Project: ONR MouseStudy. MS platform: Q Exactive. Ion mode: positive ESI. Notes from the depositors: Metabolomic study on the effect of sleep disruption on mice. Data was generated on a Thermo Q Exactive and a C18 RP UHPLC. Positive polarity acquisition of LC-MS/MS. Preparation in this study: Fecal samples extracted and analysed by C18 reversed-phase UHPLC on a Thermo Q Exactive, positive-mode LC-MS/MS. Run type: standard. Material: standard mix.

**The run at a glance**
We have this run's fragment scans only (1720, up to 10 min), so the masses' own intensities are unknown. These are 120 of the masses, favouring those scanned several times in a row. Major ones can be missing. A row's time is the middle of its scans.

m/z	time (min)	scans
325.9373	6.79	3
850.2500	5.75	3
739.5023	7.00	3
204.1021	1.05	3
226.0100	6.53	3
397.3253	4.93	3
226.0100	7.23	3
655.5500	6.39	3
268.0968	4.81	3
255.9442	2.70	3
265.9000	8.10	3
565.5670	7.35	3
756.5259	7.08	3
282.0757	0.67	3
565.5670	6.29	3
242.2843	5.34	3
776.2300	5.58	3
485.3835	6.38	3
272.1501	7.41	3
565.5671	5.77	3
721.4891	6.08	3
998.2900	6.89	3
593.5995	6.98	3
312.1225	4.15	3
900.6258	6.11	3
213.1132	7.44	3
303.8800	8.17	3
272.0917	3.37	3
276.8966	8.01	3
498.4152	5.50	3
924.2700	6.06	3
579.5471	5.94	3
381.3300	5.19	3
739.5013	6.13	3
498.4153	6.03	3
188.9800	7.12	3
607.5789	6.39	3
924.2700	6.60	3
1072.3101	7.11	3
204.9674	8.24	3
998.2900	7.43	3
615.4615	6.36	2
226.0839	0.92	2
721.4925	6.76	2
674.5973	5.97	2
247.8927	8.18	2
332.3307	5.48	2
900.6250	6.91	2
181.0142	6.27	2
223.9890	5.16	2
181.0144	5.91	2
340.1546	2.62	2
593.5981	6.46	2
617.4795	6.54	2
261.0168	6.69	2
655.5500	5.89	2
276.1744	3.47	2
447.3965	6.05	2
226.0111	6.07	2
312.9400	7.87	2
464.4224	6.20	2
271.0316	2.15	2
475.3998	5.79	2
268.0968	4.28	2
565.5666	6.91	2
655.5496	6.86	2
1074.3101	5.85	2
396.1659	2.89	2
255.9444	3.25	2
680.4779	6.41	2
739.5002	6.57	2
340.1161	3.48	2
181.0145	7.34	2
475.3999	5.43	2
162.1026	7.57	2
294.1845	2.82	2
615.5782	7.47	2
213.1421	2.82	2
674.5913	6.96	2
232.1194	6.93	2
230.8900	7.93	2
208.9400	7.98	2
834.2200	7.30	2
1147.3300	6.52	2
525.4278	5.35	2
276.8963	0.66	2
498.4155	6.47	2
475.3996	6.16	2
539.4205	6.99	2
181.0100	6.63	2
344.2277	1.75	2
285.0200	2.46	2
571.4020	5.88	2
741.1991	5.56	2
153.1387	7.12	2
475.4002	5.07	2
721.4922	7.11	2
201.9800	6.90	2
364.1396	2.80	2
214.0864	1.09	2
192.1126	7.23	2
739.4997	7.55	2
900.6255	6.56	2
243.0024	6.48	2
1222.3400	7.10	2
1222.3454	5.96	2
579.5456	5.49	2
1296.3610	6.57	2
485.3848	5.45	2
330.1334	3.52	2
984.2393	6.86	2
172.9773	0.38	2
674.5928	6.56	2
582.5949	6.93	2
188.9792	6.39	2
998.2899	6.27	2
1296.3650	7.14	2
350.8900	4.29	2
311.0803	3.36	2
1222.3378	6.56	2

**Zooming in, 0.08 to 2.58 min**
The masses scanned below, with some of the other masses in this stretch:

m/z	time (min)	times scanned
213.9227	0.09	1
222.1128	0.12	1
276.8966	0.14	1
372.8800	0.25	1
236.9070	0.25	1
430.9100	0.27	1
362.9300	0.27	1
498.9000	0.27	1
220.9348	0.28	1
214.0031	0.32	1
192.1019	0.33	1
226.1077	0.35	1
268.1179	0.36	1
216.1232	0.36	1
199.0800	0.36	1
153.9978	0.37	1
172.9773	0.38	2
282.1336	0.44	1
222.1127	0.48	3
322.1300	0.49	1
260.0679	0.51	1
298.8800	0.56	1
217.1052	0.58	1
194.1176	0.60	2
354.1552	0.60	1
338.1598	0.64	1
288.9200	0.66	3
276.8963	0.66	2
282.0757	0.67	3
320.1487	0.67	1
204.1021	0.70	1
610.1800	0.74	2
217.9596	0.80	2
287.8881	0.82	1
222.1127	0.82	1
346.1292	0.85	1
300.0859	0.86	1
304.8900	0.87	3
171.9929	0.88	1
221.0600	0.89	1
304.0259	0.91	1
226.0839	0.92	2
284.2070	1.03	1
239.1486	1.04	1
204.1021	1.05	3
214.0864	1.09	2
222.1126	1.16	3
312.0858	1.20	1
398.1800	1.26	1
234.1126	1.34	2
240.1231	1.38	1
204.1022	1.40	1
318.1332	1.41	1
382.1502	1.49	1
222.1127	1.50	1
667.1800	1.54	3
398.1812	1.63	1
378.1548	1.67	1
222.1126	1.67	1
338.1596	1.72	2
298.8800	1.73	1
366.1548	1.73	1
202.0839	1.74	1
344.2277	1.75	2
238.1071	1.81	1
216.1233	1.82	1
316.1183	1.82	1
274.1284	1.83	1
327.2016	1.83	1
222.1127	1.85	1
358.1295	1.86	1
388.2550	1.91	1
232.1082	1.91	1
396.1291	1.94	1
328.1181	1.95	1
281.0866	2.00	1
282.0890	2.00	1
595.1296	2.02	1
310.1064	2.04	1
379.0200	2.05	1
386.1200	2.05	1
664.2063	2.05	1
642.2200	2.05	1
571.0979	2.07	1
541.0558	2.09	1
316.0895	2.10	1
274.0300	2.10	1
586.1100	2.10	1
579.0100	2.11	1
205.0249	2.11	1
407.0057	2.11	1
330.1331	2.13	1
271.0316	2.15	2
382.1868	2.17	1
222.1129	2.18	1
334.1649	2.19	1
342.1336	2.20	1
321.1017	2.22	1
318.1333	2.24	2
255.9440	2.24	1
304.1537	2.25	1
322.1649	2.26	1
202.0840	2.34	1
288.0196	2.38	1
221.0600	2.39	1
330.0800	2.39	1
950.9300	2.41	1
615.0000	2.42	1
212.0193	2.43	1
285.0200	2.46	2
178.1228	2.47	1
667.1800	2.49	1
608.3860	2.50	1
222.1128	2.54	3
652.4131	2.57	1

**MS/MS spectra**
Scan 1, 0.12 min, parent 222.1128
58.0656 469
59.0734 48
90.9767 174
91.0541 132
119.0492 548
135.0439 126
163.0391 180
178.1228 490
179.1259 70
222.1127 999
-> Ion formula C12H16NO3+; adduct and structure open. Confidence 1.00.
Candidates for C12H16NO3 [M]+, with the chance of each: C[N+](C)(C)CC(=O)c1ccc(C(=O)O)cc1 (in silico) (9%); C[N+](C)(C)C(C(=O)O)C(=O)c1ccccc1 (in silico) (7%); not listed (84%)

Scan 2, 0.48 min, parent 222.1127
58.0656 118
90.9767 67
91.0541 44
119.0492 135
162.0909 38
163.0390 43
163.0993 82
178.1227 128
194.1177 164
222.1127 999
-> Ion formula C12H16NO3+; adduct and structure open. Confidence 0.97.

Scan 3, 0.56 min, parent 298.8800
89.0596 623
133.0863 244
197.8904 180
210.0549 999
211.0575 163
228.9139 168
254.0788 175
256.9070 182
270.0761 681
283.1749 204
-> Formula: undetermined. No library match.

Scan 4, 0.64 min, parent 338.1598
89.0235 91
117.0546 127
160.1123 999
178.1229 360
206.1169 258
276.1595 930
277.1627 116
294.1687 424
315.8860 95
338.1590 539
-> Precursor loses CO2 to 294.1687, C5H8O4 to 206.1169. Likely formula C17H23NO6 ([M+H]+, ion C17H24NO6+). Confidence 0.72.

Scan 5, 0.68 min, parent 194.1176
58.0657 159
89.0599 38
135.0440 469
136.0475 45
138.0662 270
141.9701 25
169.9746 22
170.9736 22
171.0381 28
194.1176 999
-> Likely formula C11H15NO2 ([M+H]+, ion C11H16NO2+). Confidence 0.92.
Candidates for C11H15NO2 [M+H]+, with the chance of each: Butyl 4-aminobenzoate, CCCCOC(=O)c1ccc(N)cc1 (10%); not listed (90%)

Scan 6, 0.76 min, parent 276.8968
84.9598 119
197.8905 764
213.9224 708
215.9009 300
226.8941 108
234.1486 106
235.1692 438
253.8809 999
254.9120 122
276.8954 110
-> Likely inorganic or metal-containing ion. Confidence 0.80.

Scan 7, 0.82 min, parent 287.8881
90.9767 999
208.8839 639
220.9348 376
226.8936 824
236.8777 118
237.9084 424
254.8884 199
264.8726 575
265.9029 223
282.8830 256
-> Likely inorganic or metal-containing ion. Confidence 0.80.

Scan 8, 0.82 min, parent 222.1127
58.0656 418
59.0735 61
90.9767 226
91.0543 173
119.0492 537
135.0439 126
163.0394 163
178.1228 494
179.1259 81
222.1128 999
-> Ion formula C12H16NO3+; adduct and structure open. Confidence 1.00.
Candidates for C12H16NO3 [M]+, with the chance of each: C[N+](C)(C)CC(=O)c1ccc(C(=O)O)cc1 (in silico) (9%); C[N+](C)(C)C(C(=O)O)C(=O)c1ccccc1 (in silico) (7%); not listed (84%)

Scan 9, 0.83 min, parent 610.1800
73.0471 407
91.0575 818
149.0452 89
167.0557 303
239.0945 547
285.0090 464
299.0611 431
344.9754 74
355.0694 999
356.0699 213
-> Likely siloxane background ion. Confidence 0.95.

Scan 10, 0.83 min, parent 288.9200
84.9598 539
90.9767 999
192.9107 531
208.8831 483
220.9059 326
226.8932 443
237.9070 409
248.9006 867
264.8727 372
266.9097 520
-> Likely inorganic or metal-containing ion. Confidence 0.80.

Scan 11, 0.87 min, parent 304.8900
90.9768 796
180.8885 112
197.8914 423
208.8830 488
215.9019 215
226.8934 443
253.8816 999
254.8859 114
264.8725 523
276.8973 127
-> Likely inorganic or metal-containing ion. Confidence 0.80.

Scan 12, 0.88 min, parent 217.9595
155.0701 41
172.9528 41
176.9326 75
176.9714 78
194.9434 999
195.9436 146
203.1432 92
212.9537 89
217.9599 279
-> Likely inorganic or metal-containing ion. Confidence 0.80.

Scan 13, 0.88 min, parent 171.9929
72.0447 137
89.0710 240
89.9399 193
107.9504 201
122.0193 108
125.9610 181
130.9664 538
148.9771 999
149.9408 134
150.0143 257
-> Likely inorganic or metal-containing ion. Confidence 0.80.

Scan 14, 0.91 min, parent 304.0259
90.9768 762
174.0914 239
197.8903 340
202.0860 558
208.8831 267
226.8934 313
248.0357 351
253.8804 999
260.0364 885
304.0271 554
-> Precursor loses CO2 to 260.0364. Formula: undetermined. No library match.

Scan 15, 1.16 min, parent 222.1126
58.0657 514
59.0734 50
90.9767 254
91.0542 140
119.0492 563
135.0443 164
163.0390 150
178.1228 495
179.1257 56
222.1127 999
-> Ion formula C12H16NO3+; adduct and structure open. Confidence 1.00.
Candidates for C12H16NO3 [M]+, with the chance of each: C[N+](C)(C)CC(=O)c1ccc(C(=O)O)cc1 (in silico) (9%); C[N+](C)(C)C(C(=O)O)C(=O)c1ccccc1 (in silico) (7%); not listed (84%)

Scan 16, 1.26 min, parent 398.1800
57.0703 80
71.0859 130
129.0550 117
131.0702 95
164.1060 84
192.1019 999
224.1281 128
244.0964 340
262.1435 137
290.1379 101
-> Ion formula probably C19H28NO8+. Confidence 0.75.

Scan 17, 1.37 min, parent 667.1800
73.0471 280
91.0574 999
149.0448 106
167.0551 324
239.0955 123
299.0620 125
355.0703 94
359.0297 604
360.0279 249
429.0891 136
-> Likely siloxane background ion. Confidence 0.95.

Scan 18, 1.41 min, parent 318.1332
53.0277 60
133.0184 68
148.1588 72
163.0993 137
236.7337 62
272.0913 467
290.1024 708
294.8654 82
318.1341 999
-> Precursor loses C2H4 to 290.1024, C2H6O to 272.0913. Likely formula C17H19NO5 ([M+H]+, ion C17H20NO5+). Confidence 0.84.

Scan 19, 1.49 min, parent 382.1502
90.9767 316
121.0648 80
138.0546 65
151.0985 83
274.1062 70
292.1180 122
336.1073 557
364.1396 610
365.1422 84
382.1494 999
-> Precursor loses H2O to 364.1396, C2H6O to 336.1073. Likely formula C18H23NO8 ([M+H]+, ion C18H24NO8+). Confidence 0.82.

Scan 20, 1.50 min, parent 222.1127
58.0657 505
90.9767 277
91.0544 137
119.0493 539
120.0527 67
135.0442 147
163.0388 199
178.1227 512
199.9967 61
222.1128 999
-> Ion formula C12H16NO3+; adduct and structure open. Confidence 1.00.
Candidates for C12H16NO3 [M]+, with the chance of each: C[N+](C)(C)CC(=O)c1ccc(C(=O)O)cc1 (in silico) (9%); C[N+](C)(C)C(C(=O)O)C(=O)c1ccccc1 (in silico) (7%); not listed (84%)

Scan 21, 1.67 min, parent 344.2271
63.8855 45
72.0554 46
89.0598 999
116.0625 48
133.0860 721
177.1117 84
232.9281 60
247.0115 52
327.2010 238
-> heptaethylene glycol, OCCOCCOCCOCCOCCOCCOCCO; C14H30O8, [M+NH4]+. No standard was run. Confidence 0.94.
Candidates for C14H30O8 [M+NH4]+, with the chance of each: heptaethylene glycol, OCCOCCOCCOCCOCCOCCOCCO (94%); not listed (6%)

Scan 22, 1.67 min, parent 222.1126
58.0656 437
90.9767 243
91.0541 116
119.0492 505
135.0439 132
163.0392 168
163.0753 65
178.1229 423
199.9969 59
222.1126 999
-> Ion formula C12H16NO3+; adduct and structure open. Confidence 1.00.
Candidates for C12H16NO3 [M]+, with the chance of each: C[N+](C)(C)CC(=O)c1ccc(C(=O)O)cc1 (in silico) (9%); C[N+](C)(C)C(C(=O)O)C(=O)c1ccccc1 (in silico) (7%); not listed (84%)

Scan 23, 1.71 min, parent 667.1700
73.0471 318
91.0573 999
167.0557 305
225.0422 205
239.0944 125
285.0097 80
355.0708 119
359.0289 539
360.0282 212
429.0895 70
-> Likely siloxane background ion. Confidence 0.95.

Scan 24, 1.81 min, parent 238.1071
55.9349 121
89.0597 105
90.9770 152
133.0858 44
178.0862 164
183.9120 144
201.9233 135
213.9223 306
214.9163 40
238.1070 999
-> Precursor loses C2H4O2 to 178.0862. Formula: undetermined. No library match.

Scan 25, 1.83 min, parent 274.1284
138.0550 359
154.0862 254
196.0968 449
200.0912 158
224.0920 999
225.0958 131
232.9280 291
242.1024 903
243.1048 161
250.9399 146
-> Precursor loses CH4O to 242.1024. Likely formula C12H19NO6 ([M+H]+, ion C12H20NO6+). Confidence 0.87.

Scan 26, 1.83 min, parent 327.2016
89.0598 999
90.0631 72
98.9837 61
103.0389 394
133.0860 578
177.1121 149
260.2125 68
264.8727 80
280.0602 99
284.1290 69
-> Appears at about the same time as scan 21, and together they fit one molecule, C14H30O8, as [M+NH4]+ there and [M+H]+ here. heptaethylene glycol, OCCOCCOCCOCCOCCOCCOCCO; C14H30O8, [M+H]+. No standard was run. Confidence 0.95. Likely class: Organooxygen compounds.
Candidates for C14H30O8 [M+H]+, with the chance of each: heptaethylene glycol, OCCOCCOCCOCCOCCOCCOCCO (95%); not listed (5%)

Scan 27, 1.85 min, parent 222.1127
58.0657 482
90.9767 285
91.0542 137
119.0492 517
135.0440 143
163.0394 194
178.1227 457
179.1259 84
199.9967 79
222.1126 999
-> Ion formula C12H16NO3+; adduct and structure open. Confidence 1.00.
Candidates for C12H16NO3 [M]+, with the chance of each: C[N+](C)(C)CC(=O)c1ccc(C(=O)O)cc1 (in silico) (9%); C[N+](C)(C)C(C(=O)O)C(=O)c1ccccc1 (in silico) (7%); not listed (84%)

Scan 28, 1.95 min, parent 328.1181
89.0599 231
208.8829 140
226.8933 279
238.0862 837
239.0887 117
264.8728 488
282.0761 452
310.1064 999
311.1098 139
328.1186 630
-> Precursor loses H2O to 310.1064, C2H6O to 282.0761. Likely formula C18H17NO5 ([M+H]+, ion C18H18NO5+). Confidence 0.84.

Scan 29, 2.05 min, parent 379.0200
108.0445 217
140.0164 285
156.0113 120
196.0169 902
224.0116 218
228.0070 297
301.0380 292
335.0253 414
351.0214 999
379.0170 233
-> Probably not a sample metabolite as such: iron adduct ion, FeC11H17NO10+. Confidence 0.65.

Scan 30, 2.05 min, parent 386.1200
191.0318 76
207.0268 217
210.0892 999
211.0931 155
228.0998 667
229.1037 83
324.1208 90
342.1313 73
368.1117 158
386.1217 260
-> Precursor loses C6H8O6 to 210.0892. Likely formula C18H21NO7 ([M+Na]+, ion C18H21NNaO7+). Confidence 0.71.

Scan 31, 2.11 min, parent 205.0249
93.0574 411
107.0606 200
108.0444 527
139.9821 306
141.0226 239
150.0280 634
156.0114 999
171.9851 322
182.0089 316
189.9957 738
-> Formula: undetermined. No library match.

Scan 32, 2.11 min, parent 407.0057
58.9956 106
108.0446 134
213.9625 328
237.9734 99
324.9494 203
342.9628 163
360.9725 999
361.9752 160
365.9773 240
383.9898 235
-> Likely inorganic or metal-containing ion. Confidence 0.80.

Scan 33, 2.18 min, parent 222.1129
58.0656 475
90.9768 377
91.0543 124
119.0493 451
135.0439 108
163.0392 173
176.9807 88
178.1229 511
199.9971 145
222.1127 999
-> Ion formula C12H16NO3+; adduct and structure open. Confidence 1.00.
Candidates for C12H16NO3 [M]+, with the chance of each: C[N+](C)(C)CC(=O)c1ccc(C(=O)O)cc1 (in silico) (9%); C[N+](C)(C)C(C(=O)O)C(=O)c1ccccc1 (in silico) (7%); not listed (84%)

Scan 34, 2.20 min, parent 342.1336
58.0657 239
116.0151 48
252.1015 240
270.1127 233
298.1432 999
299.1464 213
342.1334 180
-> Precursor loses CO2 to 298.1432. Ion formula probably C17H21NNaO5+. Another ion of the same compound would help confirm this. Confidence 0.70.

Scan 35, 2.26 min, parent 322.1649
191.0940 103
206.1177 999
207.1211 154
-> Ion formula probably C17H24NO5+. Confidence 0.68.

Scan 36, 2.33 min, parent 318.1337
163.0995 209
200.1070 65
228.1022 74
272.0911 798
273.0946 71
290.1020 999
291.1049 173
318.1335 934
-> Likely formula C17H19NO5 ([M+H]+, ion C17H20NO5+). Confidence 0.88.

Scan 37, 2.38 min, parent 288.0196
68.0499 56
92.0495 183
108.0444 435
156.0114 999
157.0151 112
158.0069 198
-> [M+H]+ of C10H10ClN3O3S; best candidate, uncertain: Cc1onc(NS(=O)(=O)c2ccc(N)cc2)c1Cl. Confidence 0.67.
Candidates for C10H10ClN3O3S [M+H]+, with the chance of each: Cc1onc(NS(=O)(=O)c2ccc(N)cc2)c1Cl (67%); not listed (33%)

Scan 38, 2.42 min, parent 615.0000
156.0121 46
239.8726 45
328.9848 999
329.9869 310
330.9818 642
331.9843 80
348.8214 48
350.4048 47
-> Likely inorganic or metal-containing ion. Confidence 0.80.

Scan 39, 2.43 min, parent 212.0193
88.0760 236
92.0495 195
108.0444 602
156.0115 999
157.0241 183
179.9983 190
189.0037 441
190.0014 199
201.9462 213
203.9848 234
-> Probably not a sample metabolite as such: iron adduct ion, FeC8H14NS+. Confidence 0.88.

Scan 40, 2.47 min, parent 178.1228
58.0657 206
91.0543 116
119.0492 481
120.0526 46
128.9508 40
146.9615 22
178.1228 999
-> Ion formula C11H16NO+; adduct and structure open. Confidence 1.00.
Candidates for C11H16NO [M]+, with the chance of each: (3-formylphenyl)methyl-trimethylazanium, C[N+](C)(C)Cc1cccc(C=O)c1 (34%); (2-formylphenyl)methyl-trimethylazanium, C[N+](C)(C)Cc1ccccc1C=O (27%); trimethyl(phenacyl)azanium, C[N+](C)(C)CC(=O)c1ccccc1 (16%); (4-formylphenyl)methyl-trimethylazanium, C[N+](C)(C)Cc1ccc(C=O)cc1 (4%); not listed (19%)

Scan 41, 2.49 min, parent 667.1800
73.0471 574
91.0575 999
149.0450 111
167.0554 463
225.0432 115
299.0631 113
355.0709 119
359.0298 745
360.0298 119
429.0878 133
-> Likely siloxane background ion. Confidence 0.95.

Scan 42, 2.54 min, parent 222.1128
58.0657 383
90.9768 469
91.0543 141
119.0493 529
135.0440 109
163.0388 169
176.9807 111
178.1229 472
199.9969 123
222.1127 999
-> Ion formula C12H16NO3+; adduct and structure open. Confidence 1.00.
Candidates for C12H16NO3 [M]+, with the chance of each: C[N+](C)(C)CC(=O)c1ccc(C(=O)O)cc1 (in silico) (9%); C[N+](C)(C)C(C(=O)O)C(=O)c1ccccc1 (in silico) (7%); not listed (84%)

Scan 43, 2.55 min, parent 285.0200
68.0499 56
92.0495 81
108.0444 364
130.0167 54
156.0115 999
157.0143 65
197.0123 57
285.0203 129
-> Neutral formula C10H9ClN4O2S ([M+H]+); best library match Sulfachloropyridazine, SMILES Nc1ccc(S(=O)(=O)Nc2ccc(Cl)nn2)cc1. The spectrum does not separate it from Sulfaclozine (Nc1ccc(S(=O)(=O)Nc2cncc(Cl)n2)cc1).

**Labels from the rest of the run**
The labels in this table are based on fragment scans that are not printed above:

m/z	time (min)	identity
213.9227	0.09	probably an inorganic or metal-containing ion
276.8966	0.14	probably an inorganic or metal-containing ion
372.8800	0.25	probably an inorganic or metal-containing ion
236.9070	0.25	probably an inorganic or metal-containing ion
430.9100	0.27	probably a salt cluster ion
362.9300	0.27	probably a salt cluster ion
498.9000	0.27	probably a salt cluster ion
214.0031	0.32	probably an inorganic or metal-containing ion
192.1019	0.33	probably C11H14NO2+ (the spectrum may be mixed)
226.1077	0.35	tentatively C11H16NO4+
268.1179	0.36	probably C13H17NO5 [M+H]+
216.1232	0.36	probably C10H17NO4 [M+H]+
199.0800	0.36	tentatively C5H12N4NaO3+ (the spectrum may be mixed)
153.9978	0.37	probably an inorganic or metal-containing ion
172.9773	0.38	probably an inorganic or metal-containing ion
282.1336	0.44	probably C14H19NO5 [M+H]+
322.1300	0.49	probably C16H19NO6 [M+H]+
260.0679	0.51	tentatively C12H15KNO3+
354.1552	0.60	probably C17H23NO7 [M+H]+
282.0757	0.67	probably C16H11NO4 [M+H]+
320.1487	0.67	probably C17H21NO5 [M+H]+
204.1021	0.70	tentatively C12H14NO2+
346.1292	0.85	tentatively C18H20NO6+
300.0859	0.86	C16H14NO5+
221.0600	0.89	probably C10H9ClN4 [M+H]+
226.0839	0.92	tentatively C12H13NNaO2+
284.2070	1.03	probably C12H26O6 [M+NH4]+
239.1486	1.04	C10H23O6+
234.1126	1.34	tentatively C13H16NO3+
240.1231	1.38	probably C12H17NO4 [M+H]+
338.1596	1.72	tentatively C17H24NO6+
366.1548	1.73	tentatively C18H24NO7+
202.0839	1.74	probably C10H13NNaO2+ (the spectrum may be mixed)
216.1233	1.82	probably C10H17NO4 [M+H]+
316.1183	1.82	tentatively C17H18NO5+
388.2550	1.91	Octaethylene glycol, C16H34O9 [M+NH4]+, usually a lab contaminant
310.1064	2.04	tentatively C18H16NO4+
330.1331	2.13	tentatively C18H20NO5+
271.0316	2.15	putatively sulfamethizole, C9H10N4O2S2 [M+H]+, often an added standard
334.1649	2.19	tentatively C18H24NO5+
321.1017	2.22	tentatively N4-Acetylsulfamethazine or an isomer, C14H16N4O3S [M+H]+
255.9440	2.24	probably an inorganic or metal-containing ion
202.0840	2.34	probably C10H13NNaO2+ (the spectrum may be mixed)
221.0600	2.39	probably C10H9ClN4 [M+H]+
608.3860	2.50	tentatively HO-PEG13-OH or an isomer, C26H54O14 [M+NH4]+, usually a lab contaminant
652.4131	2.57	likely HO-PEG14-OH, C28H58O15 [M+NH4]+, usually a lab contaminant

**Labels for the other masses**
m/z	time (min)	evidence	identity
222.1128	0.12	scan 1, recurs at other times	C12H16NO3+ (perhaps background, or a peak's tail)
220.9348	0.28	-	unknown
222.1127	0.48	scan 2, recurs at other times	C12H16NO3+ (perhaps background, or a peak's tail)
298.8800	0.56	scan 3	unknown
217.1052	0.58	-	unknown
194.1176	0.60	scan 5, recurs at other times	probably C11H15NO2 [M+H]+ (perhaps background, or a peak's tail)
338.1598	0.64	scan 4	probably C17H23NO6 [M+H]+
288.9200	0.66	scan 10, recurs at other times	probably an inorganic or metal-containing ion (perhaps background, or a peak's tail)
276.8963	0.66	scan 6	probably an inorganic or metal-containing ion
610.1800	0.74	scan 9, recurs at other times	probably a siloxane background ion (perhaps background, or a peak's tail)
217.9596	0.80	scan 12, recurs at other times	probably an inorganic or metal-containing ion (perhaps background, or a peak's tail)
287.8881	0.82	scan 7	probably an inorganic or metal-containing ion
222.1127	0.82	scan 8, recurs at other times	C12H16NO3+ (perhaps background, or a peak's tail)
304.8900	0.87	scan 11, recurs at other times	probably an inorganic or metal-containing ion (perhaps background, or a peak's tail)
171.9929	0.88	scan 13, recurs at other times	probably an inorganic or metal-containing ion (perhaps background, or a peak's tail)
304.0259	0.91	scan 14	unknown
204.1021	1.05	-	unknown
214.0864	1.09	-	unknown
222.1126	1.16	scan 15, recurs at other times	C12H16NO3+ (perhaps background, or a peak's tail)
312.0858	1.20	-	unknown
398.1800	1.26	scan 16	tentatively C19H28NO8+
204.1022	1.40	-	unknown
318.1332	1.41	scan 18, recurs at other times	probably C17H19NO5 [M+H]+ (perhaps background, or a peak's tail)
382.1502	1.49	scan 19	probably C18H23NO8 [M+H]+
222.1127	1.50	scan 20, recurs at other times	C12H16NO3+ (perhaps background, or a peak's tail)
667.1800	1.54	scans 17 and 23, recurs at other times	probably a siloxane background ion (perhaps background, or a peak's tail)
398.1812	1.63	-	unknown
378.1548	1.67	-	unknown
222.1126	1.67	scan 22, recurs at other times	C12H16NO3+ (perhaps background, or a peak's tail)
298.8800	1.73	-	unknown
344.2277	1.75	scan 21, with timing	probably [M+NH4]+ of the molecule that gives 327.2016 (heptaethylene glycol), usually a lab contaminant
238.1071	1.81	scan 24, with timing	probably [M+Na]+ of the molecule that gives 216.1233 (C10H17NO4)
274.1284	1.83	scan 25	probably C12H19NO6 [M+H]+
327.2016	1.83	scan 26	heptaethylene glycol, C14H30O8 [M+H]+, usually a lab contaminant
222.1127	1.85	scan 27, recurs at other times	C12H16NO3+ (perhaps background, or a peak's tail)
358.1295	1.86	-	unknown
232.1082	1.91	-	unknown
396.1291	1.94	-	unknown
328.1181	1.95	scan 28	probably C18H17NO5 [M+H]+
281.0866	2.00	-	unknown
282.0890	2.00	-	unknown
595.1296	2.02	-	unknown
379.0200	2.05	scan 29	probably an iron adduct ion
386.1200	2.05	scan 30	probably C18H21NO7 [M+Na]+
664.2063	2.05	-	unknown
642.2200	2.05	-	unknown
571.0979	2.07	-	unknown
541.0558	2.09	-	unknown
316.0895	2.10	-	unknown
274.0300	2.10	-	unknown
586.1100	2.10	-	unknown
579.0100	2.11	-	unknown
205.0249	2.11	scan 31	unknown
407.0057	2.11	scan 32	probably an inorganic or metal-containing ion
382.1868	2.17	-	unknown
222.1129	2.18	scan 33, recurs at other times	C12H16NO3+ (perhaps background, or a peak's tail)
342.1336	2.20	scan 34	tentatively C17H21NNaO5+
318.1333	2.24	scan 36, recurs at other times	probably C17H19NO5 [M+H]+ (perhaps background, or a peak's tail)
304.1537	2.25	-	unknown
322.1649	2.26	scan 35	tentatively C17H24NO5+
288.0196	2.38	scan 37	tentatively Cc1onc(NS(=O)(=O)c2ccc(N)cc2)c1Cl, C10H10ClN3O3S [M+H]+, often an added standard
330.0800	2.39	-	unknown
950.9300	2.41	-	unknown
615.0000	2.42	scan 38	probably an inorganic or metal-containing ion
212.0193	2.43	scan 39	probably an iron adduct ion
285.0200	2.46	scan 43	putatively Sulfachloropyridazine or an isomer, C10H9ClN4O2S [M+H]+, often an added standard
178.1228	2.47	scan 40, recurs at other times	C11H16NO+ (perhaps background, or a peak's tail)
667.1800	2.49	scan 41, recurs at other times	probably a siloxane background ion (perhaps background, or a peak's tail)
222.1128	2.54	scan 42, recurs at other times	C12H16NO3+ (perhaps background, or a peak's tail)

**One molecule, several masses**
- At 1.82 min, 2 masses probably come from one molecule, C10H17NO4: 216.1233 [M+H]+ and 238.1071 [M+Na]+.
- At 1.83 min, 2 masses probably come from one molecule, heptaethylene glycol (C14H30O8), usually a lab contaminant: 327.2016 [M+H]+ and 344.2277 [M+NH4]+.